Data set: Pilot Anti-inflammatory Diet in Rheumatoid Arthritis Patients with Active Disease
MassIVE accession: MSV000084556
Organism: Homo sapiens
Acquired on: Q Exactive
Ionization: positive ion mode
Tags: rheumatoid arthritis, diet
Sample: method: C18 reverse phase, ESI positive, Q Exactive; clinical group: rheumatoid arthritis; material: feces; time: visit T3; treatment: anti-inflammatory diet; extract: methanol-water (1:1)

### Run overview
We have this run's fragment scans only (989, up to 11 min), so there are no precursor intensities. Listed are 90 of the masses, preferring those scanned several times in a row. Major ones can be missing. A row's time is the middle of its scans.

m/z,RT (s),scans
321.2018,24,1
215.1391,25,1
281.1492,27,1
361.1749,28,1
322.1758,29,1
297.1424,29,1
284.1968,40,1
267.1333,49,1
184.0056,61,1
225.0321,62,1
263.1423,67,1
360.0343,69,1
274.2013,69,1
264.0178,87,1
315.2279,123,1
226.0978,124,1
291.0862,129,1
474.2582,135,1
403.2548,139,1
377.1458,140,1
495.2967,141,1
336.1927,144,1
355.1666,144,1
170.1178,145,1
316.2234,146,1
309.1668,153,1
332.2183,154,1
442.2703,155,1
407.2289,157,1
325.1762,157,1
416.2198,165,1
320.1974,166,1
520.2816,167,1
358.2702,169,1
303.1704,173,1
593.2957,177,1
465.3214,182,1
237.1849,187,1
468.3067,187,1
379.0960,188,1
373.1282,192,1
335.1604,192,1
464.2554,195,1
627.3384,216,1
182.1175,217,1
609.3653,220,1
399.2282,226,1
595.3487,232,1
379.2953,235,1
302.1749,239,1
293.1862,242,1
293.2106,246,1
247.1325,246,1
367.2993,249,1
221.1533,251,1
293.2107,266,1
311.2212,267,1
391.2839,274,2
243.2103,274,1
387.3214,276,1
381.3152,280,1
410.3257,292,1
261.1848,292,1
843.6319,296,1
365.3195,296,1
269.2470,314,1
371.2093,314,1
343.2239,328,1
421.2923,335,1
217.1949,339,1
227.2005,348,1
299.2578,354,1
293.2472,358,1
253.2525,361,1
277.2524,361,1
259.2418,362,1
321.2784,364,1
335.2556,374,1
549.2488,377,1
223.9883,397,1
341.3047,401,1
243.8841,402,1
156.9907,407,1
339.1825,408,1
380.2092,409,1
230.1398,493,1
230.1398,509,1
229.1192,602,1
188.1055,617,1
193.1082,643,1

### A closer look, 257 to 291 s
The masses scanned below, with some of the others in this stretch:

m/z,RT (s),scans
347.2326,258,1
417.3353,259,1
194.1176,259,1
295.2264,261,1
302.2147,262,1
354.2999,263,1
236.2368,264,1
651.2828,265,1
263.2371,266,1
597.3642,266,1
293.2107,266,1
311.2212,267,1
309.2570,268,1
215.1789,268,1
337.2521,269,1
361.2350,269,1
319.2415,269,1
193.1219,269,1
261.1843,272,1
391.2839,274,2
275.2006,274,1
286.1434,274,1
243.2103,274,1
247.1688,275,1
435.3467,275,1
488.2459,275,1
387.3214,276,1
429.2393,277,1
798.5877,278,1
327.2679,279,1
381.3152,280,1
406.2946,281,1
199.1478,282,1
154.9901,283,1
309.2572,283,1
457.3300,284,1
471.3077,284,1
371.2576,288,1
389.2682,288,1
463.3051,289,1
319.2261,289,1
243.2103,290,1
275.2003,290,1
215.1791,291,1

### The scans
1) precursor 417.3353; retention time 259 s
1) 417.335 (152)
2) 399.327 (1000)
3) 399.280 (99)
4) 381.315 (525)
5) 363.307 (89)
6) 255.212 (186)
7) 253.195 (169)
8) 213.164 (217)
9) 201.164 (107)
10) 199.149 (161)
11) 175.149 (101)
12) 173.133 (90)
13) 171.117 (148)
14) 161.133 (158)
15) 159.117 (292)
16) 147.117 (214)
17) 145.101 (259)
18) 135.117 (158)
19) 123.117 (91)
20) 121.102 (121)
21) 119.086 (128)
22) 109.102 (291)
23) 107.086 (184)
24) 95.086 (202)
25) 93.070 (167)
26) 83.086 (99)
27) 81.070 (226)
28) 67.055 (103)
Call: Composition C27H45O3+; not identified further. Estimated probability 1.00. Class: Steroids and steroid derivatives.
Peak assignments: m/z 417.335 precursor; m/z 399.327 C27H43O2+ (H2O lost); m/z 381.315 C27H41O+ (2 H2O lost); m/z 363.307 C27H39+ (3 H2O lost); m/z 255.212 C19H27+ (C8H18O3 lost); m/z 213.164 C16H21+; m/z 201.164 C15H21+; m/z 199.149 C15H19+; m/z 175.149 C13H19+; m/z 173.133 C13H17+; m/z 171.117 C13H15+; m/z 161.133 C12H17+; m/z 159.117 C12H15+; m/z 147.117 C11H15+; m/z 145.101 C11H13+; m/z 135.117 C10H15+; m/z 123.117 C9H15+; m/z 121.102 C9H13+; m/z 119.086 C9H11+; m/z 109.102 C8H13+; m/z 107.086 C8H11+; m/z 95.086 C7H11+; m/z 93.070 C7H9+; m/z 83.086 C6H11+; m/z 81.070 C6H9+; m/z 67.055 C5H7+

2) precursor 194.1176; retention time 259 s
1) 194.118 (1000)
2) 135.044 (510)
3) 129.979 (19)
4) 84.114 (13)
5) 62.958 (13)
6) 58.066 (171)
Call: Tentatively (4-carboxyphenyl)methyl-trimethylazanium, C[N+](C)(C)Cc1ccc(C(=O)O)cc1 (C11H16NO2, [M]+). Estimated probability 0.58.
Candidates for C11H16NO2 [M]+, with the chance of each: (4-carboxyphenyl)methyl-trimethylazanium, C[N+](C)(C)Cc1ccc(C(=O)O)cc1: 58%; (3-carboxyphenyl)methyl-trimethylazanium, C[N+](C)(C)Cc1cccc(C(=O)O)c1: 6%; other: 36%
Peak assignments: m/z 194.118 precursor; m/z 135.044 C8H7O2+ (C3H9N lost); m/z 58.066 C3H8N+ (C8H8O2 lost)

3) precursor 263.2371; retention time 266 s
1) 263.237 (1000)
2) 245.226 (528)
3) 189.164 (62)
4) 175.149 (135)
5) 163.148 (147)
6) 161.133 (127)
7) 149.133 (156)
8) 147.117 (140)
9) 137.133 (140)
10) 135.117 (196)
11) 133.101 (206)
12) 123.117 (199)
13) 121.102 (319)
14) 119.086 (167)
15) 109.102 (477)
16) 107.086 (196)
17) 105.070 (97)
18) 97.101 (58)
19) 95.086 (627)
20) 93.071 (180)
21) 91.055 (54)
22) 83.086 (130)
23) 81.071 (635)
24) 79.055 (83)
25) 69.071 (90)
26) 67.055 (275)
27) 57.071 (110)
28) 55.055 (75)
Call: Composition C18H31O+; not identified further. Estimated probability 1.00. Class: Fatty Acyls.
Peak assignments: m/z 263.237 precursor; m/z 245.226 C18H29+ (H2O lost); m/z 189.164 C14H21+ (C4H10O lost); m/z 175.149 C13H19+ (C5H12O lost); m/z 163.148 C12H19+ (C6H12O lost); m/z 161.133 C12H17+ (C6H14O lost); m/z 149.133 C11H17+ (C7H14O lost); m/z 147.117 C11H15+ (C7H16O lost); m/z 137.133 C10H17+ (C8H14O lost); m/z 135.117 C10H15+ (C8H16O lost); m/z 133.101 C10H13+ (C8H18O lost); m/z 123.117 C9H15+ (C9H16O lost); m/z 121.102 C9H13+ (C9H18O lost); m/z 119.086 C9H11+ (C9H20O lost); m/z 109.102 C8H13+ (C10H18O lost); m/z 107.086 C8H11+ (C10H20O lost); m/z 105.070 C8H9+ (C10H22O lost); m/z 97.101 C7H13+ (C11H18O lost); m/z 95.086 C7H11+ (C11H20O lost); m/z 93.071 C7H9+ (C11H22O lost); m/z 91.055 C7H7+ (C11H24O lost); m/z 83.086 C6H11+ (C12H20O lost); m/z 81.071 C6H9+ (C12H22O lost); m/z 79.055 C6H7+ (C12H24O lost); m/z 69.071 C5H9+ (C13H22O lost); m/z 67.055 C5H7+ (C13H24O lost); m/z 57.071 C4H9+; m/z 55.055 C4H7+

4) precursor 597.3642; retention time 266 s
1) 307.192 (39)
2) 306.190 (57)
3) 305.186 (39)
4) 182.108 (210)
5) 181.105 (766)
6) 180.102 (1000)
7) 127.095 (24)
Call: Tentatively Stercobilinogen, CCC1C(=O)NC(Cc2[nH]c(Cc3[nH]c(CC4NC(=O)C(C)C4CC)c(C)c3CCC(=O)O)c(CCC(=O)O)c2C)C1C (C33H48N4O6, [M+H]+). Estimated probability 0.68.
Candidates for C33H48N4O6 [M+H]+, with the chance of each: Stercobilinogen, CCC1C(=O)NC(Cc2[nH]c(Cc3[nH]c(CC4NC(=O)C(C)C4CC)c(C)c3CCC(=O)O)c(CCC(=O)O)c2C)C1C: 68%; other: 32%
Peak assignments: m/z 180.102 C10H14NO2+

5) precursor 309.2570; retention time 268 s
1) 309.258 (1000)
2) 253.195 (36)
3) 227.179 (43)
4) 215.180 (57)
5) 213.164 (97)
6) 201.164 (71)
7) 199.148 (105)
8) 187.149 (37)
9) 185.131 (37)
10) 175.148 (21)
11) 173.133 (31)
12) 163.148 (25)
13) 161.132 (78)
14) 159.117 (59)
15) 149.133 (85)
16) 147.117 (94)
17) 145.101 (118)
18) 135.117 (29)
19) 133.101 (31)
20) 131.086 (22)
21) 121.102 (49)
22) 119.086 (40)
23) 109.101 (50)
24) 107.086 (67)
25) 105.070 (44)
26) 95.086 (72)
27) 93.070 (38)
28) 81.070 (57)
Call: Composition C23H33+; not identified further. Another ion of the same compound would help confirm this. Estimated probability 0.92.
Peak assignments: m/z 309.258 precursor; m/z 253.195 C19H25+ (C4H8 lost); m/z 227.179 C17H23+ (C6H10 lost); m/z 215.180 C16H23+ (C7H10 lost); m/z 213.164 C16H21+ (C7H12 lost); m/z 201.164 C15H21+ (C8H12 lost); m/z 199.148 C15H19+ (C8H14 lost); m/z 187.149 C14H19+ (C9H14 lost); m/z 175.148 C13H19+ (C10H14 lost); m/z 173.133 C13H17+ (C10H16 lost); m/z 163.148 C12H19+ (C11H14 lost); m/z 161.132 C12H17+ (C11H16 lost); m/z 159.117 C12H15+ (C11H18 lost); m/z 149.133 C11H17+ (C12H16 lost); m/z 147.117 C11H15+ (C12H18 lost); m/z 145.101 C11H13+ (C12H20 lost); m/z 135.117 C10H15+ (C13H18 lost); m/z 133.101 C10H13+ (C13H20 lost); m/z 131.086 C10H11+ (C13H22 lost); m/z 121.102 C9H13+ (C14H20 lost); m/z 119.086 C9H11+ (C14H22 lost); m/z 109.101 C8H13+; m/z 107.086 C8H11+; m/z 105.070 C8H9+; m/z 95.086 C7H11+; m/z 93.070 C7H9+; m/z 81.070 C6H9+

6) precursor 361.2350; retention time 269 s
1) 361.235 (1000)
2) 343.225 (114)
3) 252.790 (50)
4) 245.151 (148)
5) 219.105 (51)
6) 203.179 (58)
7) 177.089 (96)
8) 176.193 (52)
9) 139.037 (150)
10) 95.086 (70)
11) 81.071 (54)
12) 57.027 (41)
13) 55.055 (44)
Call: A weak lead: FA 20:3;O2, C20H34O4, [M+Na]+. Estimated probability 0.61.
Peak assignments: m/z 361.235 precursor; m/z 343.225 C20H32NaO3+ (H2O lost); m/z 245.151 C14H22NaO2+ (C6H12O2 lost); m/z 203.179 C15H23+ (C5H11NaO4 lost); m/z 177.089 C9H14NaO2+ (C11H20O2 lost); m/z 139.037 C5H8NaO3+; m/z 95.086 C7H11+; m/z 81.071 C6H9+; m/z 55.055 C4H7+

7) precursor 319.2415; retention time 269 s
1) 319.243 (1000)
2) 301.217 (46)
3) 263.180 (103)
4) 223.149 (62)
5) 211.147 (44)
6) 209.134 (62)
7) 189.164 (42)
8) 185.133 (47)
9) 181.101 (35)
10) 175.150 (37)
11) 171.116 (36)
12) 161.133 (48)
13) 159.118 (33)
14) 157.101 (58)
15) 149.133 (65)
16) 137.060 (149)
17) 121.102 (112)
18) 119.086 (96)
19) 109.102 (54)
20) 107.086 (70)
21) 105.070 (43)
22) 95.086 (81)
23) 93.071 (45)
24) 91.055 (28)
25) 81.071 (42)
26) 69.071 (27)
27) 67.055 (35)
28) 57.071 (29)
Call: Tentative composition C24H31+. Another ion of the same compound would help confirm this. Estimated probability 0.89.
Peak assignments: m/z 319.243 precursor; m/z 263.180 C20H23+ (C4H8 lost); m/z 223.149 C17H19+ (C7H12 lost); m/z 189.164 C14H21+ (C10H10 lost); m/z 185.133 C14H17+ (C10H14 lost); m/z 181.101 C14H13+ (C10H18 lost); m/z 171.116 C13H15+ (C11H16 lost); m/z 161.133 C12H17+ (C12H14 lost); m/z 159.118 C12H15+ (C12H16 lost); m/z 157.101 C12H13+ (C12H18 lost); m/z 149.133 C11H17+ (C13H14 lost); m/z 121.102 C9H13+ (C15H18 lost); m/z 119.086 C9H11+; m/z 109.102 C8H13+; m/z 107.086 C8H11+; m/z 105.070 C8H9+; m/z 95.086 C7H11+; m/z 93.071 C7H9+; m/z 91.055 C7H7+; m/z 81.071 C6H9+; m/z 69.071 C5H9+; m/z 67.055 C5H7+; m/z 57.071 C4H9+

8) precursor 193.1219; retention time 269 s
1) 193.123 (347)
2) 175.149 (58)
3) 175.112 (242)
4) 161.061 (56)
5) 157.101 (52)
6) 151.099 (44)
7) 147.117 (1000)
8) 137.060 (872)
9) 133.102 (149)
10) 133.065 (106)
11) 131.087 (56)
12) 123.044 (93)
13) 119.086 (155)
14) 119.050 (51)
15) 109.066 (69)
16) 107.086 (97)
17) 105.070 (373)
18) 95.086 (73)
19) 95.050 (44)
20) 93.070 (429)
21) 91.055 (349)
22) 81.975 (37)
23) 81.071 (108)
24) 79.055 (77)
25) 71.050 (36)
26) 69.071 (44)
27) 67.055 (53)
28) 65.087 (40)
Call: Composition C12H17O2+; not identified further. Estimated probability 0.99.
Peak assignments: m/z 193.123 precursor; m/z 175.112 C12H15O+ (H2O lost); m/z 157.101 C12H13+ (2 H2O lost); m/z 147.117 C11H15+ (CH2O2 lost); m/z 137.060 C8H9O2+ (C4H8 lost); m/z 133.102 C10H13+ (C2H4O2 lost); m/z 133.065 C9H9O+ (C3H8O lost); m/z 131.087 C10H11+ (C2H6O2 lost); m/z 123.044 C7H7O2+ (C5H10 lost); m/z 119.086 C9H11+ (C3H6O2 lost); m/z 119.050 C8H7O+ (C4H10O lost); m/z 109.066 C7H9O+ (C5H8O lost); m/z 107.086 C8H11+ (C4H6O2 lost); m/z 105.070 C8H9+ (C4H8O2 lost); m/z 95.086 C7H11+ (C5H6O2 lost); m/z 95.050 C6H7O+ (C6H10O lost); m/z 93.070 C7H9+ (C5H8O2 lost); m/z 91.055 C7H7+ (C5H10O2 lost); m/z 81.071 C6H9+ (C6H8O2 lost); m/z 79.055 C6H7+ (C6H10O2 lost); m/z 69.071 C5H9+ (C7H8O2 lost); m/z 67.055 C5H7+ (C7H10O2 lost)

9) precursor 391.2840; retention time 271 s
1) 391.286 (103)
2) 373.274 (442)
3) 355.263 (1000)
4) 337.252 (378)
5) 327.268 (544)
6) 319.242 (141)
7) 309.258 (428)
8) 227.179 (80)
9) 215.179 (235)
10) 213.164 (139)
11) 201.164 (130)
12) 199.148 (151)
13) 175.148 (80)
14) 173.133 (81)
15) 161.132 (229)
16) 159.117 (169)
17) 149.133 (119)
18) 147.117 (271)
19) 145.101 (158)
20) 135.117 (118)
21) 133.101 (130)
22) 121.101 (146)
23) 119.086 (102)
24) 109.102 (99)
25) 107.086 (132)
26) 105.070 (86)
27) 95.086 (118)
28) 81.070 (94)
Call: Level 2: 12-Ketolithocholic acid | C24H38O4 | [M+H]+ | CC(CCC(=O)O)C1CCC2C3CCC4CC(O)CCC4(C)C3CC(=O)C12C.
Peak assignments: m/z 391.286 precursor; m/z 373.274 C24H37O3+ (H2O lost); m/z 355.263 C24H35O2+ (2 H2O lost); m/z 337.252 C24H33O+ (3 H2O lost); m/z 327.268 C23H35O+ (CH2O2 + H2O lost); m/z 319.242 C24H31+; m/z 309.258 C23H33+; m/z 227.179 C17H23+ (C7H16O4 lost); m/z 215.179 C16H23+ (C8H16O4 lost); m/z 213.164 C16H21+ (C8H18O4 lost); m/z 201.164 C15H21+ (C9H18O4 lost); m/z 199.148 C15H19+ (C9H20O4 lost); m/z 175.148 C13H19+; m/z 173.133 C13H17+; m/z 161.132 C12H17+; m/z 159.117 C12H15+; m/z 149.133 C11H17+; m/z 147.117 C11H15+; m/z 145.101 C11H13+; m/z 135.117 C10H15+; m/z 133.101 C10H13+; m/z 121.101 C9H13+; m/z 119.086 C9H11+; m/z 109.102 C8H13+; m/z 107.086 C8H11+; m/z 105.070 C8H9+; m/z 95.086 C7H11+

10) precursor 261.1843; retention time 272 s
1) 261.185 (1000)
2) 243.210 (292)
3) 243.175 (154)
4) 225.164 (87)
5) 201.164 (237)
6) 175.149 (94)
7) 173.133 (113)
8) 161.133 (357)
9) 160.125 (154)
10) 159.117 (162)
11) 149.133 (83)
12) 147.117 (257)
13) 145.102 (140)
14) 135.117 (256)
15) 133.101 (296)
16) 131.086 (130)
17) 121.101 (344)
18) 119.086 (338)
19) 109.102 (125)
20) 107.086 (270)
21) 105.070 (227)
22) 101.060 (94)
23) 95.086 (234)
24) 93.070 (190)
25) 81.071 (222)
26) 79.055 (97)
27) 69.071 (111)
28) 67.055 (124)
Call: Composition C17H25O2+; not identified further. Estimated probability 1.00.
Peak assignments: m/z 261.185 precursor; m/z 243.175 C17H23O+ (H2O lost); m/z 225.164 C17H21+ (2 H2O lost); m/z 201.164 C15H21+ (C2H4O2 lost); m/z 175.149 C13H19+ (C4H6O2 lost); m/z 173.133 C13H17+ (C4H8O2 lost); m/z 161.133 C12H17+ (C5H8O2 lost); m/z 160.125 C12H16+•; m/z 159.117 C12H15+ (C5H10O2 lost); m/z 149.133 C11H17+ (C6H8O2 lost); m/z 147.117 C11H15+ (C6H10O2 lost); m/z 145.102 C11H13+ (C6H12O2 lost); m/z 135.117 C10H15+ (C7H10O2 lost); m/z 133.101 C10H13+ (C7H12O2 lost); m/z 131.086 C10H11+ (C7H14O2 lost); m/z 121.101 C9H13+ (C8H12O2 lost); m/z 119.086 C9H11+ (C8H14O2 lost); m/z 109.102 C8H13+ (C9H12O2 lost); m/z 107.086 C8H11+ (C9H14O2 lost); m/z 105.070 C8H9+ (C9H16O2 lost); m/z 101.060 C5H9O2+ (C12H16 lost); m/z 95.086 C7H11+ (C10H14O2 lost); m/z 93.070 C7H9+ (C10H16O2 lost); m/z 81.071 C6H9+ (C11H16O2 lost); m/z 79.055 C6H7+ (C11H18O2 lost); m/z 69.071 C5H9+ (C12H16O2 lost); m/z 67.055 C5H7+ (C12H18O2 lost)

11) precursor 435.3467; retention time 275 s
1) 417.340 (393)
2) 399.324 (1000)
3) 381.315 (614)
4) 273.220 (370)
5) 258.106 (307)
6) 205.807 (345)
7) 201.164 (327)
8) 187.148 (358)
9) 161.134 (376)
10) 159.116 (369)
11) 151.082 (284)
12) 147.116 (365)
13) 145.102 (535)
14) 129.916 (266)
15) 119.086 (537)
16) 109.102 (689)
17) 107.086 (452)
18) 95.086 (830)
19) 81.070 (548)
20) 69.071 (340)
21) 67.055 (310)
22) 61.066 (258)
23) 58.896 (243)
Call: Composition C27H47O4+; not identified further. Estimated probability 0.99.
Peak assignments: m/z 381.315 C27H41O+ (3 H2O lost); m/z 201.164 C15H21+; m/z 187.148 C14H19+; m/z 161.134 C12H17+; m/z 147.116 C11H15+; m/z 145.102 C11H13+; m/z 119.086 C9H11+; m/z 109.102 C8H13+; m/z 107.086 C8H11+; m/z 95.086 C7H11+; m/z 81.070 C6H9+; m/z 69.071 C5H9+; m/z 67.055 C5H7+; m/z 61.066 C3H9O+

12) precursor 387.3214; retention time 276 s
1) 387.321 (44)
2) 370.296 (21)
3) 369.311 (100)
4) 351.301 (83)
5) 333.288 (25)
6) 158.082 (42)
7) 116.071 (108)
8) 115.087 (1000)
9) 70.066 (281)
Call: [M+H]+ of C21H42N2O4; a weak lead is 3-hydroxyhexadecanoyl ornithine, CCCCCCCCCCCCCC(O)CC(=O)NC(CCCN)C(=O)O or something close to it. Estimated probability 0.56.
Peak assignments: m/z 387.321 precursor; m/z 369.311 C21H41N2O3+ (H2O lost); m/z 351.301 C21H39N2O2+ (2 H2O lost); m/z 158.082 C7H12NO3+; m/z 116.071 C5H10NO2+; m/z 115.087 C5H11N2O+; m/z 70.066 C4H8N+

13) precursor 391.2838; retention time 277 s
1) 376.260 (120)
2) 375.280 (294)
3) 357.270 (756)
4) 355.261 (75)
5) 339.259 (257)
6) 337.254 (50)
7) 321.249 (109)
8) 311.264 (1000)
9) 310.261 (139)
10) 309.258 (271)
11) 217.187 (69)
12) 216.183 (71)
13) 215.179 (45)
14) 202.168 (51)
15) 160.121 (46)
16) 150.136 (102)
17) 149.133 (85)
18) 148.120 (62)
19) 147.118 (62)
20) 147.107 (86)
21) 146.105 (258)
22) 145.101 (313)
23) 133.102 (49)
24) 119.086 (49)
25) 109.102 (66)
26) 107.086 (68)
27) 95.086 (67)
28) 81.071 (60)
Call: Composition C24H39O4+; not identified further. This scan alone may not settle the call. Some main peaks are unassigned, so the spectrum may be mixed.

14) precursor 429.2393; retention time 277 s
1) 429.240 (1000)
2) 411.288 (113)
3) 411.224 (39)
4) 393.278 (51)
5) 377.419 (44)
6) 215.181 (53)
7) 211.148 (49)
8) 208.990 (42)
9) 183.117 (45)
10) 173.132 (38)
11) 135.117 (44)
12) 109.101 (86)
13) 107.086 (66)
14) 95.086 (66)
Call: Elutes with scan 9, and the two masses fit one molecule, C24H38O4, as [M+H]+ there and [M+K]+ here. The ion is then C24H38KO4+.

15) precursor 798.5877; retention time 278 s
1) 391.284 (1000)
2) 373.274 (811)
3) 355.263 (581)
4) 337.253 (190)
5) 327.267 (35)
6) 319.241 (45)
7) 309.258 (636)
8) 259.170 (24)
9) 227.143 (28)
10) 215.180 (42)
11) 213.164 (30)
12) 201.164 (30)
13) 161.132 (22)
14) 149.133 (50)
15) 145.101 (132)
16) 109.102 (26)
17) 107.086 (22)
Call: Elutes with scan 9, and the two masses fit one molecule, C24H38O4, as [M+H]+ there and [2M+NH4]+ here. [2M+NH4]+ of C24H38O4; probably 12-Ketolithocholic acid, CC(CCC(=O)O)C1CCC2C3CCC4CC(O)CCC4(C)C3CC(=O)C12C or a near isomer. Another ion of the same compound would help confirm this. Estimated probability 0.75.
Peak assignments: m/z 391.284 C24H39O4+; m/z 373.274 C24H37O3+; m/z 355.263 C24H35O2+; m/z 337.253 C24H33O+; m/z 309.258 C23H33+; m/z 215.180 C16H23+; m/z 149.133 C11H17+; m/z 145.101 C11H13+

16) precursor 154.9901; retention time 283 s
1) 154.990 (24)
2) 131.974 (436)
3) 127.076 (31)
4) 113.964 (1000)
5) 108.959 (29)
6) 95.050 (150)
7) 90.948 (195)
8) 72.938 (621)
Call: Likely inorganic or metal-containing ion. Estimated probability 0.80.

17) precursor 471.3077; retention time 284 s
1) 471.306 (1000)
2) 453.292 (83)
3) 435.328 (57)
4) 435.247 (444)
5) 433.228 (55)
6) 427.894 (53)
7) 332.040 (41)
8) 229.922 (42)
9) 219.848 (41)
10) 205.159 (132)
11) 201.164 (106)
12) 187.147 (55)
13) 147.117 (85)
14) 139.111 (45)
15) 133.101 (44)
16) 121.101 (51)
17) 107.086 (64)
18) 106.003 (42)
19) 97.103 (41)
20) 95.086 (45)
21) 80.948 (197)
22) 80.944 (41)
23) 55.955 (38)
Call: Composition C27H44NaO5+; not identified further. Another ion of the same compound would help confirm this.

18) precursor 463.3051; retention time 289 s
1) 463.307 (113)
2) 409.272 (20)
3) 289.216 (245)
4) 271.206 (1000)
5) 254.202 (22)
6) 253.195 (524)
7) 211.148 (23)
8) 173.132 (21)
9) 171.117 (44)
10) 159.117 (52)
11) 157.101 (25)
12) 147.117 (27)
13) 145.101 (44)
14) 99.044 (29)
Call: C27H43O6+; most likely C27H42O6 as [M+H]+. No structure assigned. Estimated probability 0.85.
Peak assignments: m/z 463.307 precursor; m/z 289.216 C19H29O2+ (C8H14O4 lost); m/z 271.206 C19H27O+ (C8H16O5 lost); m/z 253.195 C19H25+; m/z 171.117 C13H15+; m/z 159.117 C12H15+; m/z 145.101 C11H13+

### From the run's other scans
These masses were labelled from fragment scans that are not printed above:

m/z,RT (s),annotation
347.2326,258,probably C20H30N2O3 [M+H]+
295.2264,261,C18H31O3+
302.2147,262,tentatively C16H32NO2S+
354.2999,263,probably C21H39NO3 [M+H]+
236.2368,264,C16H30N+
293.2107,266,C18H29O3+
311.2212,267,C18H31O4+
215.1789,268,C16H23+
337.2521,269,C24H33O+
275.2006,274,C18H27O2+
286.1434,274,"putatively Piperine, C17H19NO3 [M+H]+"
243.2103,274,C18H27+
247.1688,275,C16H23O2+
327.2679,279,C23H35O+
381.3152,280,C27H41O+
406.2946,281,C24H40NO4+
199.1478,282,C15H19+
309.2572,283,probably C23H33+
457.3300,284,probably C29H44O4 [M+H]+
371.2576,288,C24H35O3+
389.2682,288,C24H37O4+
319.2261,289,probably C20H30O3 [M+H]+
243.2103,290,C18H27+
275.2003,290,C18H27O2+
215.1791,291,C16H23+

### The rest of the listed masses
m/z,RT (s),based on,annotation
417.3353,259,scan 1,C27H45O3+
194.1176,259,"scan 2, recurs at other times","tentatively (4-carboxyphenyl)methyl-trimethylazanium, C11H16NO2 [M]+, usually a lab contaminant (perhaps background, or a peak's tail)"
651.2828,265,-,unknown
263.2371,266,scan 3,C18H31O+
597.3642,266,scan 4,"tentatively Stercobilinogen, C33H48N4O6 [M+H]+"
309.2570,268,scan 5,probably C23H33+
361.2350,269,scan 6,"tentatively FA 20:3;O2, C20H34O4 [M+Na]+"
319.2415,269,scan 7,tentatively C24H31+
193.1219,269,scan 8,C12H17O2+
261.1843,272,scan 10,C17H25O2+
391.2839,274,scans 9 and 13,"putatively 12-Ketolithocholic acid, C24H38O4 [M+H]+"
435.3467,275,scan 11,C27H47O4+
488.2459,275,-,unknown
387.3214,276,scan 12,"tentatively 3-hydroxyhexadecanoyl ornithine or an isomer, C21H42N2O4 [M+H]+"
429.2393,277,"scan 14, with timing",probably [M+K]+ of the molecule that gives 391.2839 (putatively 12-Ketolithocholic acid)
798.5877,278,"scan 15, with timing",probably [2M+NH4]+ of the molecule that gives 391.2839 (putatively 12-Ketolithocholic acid)
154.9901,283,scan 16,probably an inorganic or metal-containing ion
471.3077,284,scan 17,probably C27H44NaO5+
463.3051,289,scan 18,probably C27H42O6 [M+H]+

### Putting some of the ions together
- At 274 s, 3 masses probably come from one molecule, putatively 12-Ketolithocholic acid (C24H38O4): 391.2839 [M+H]+, 429.2393 [M+K]+ and 798.5877 [2M+NH4]+.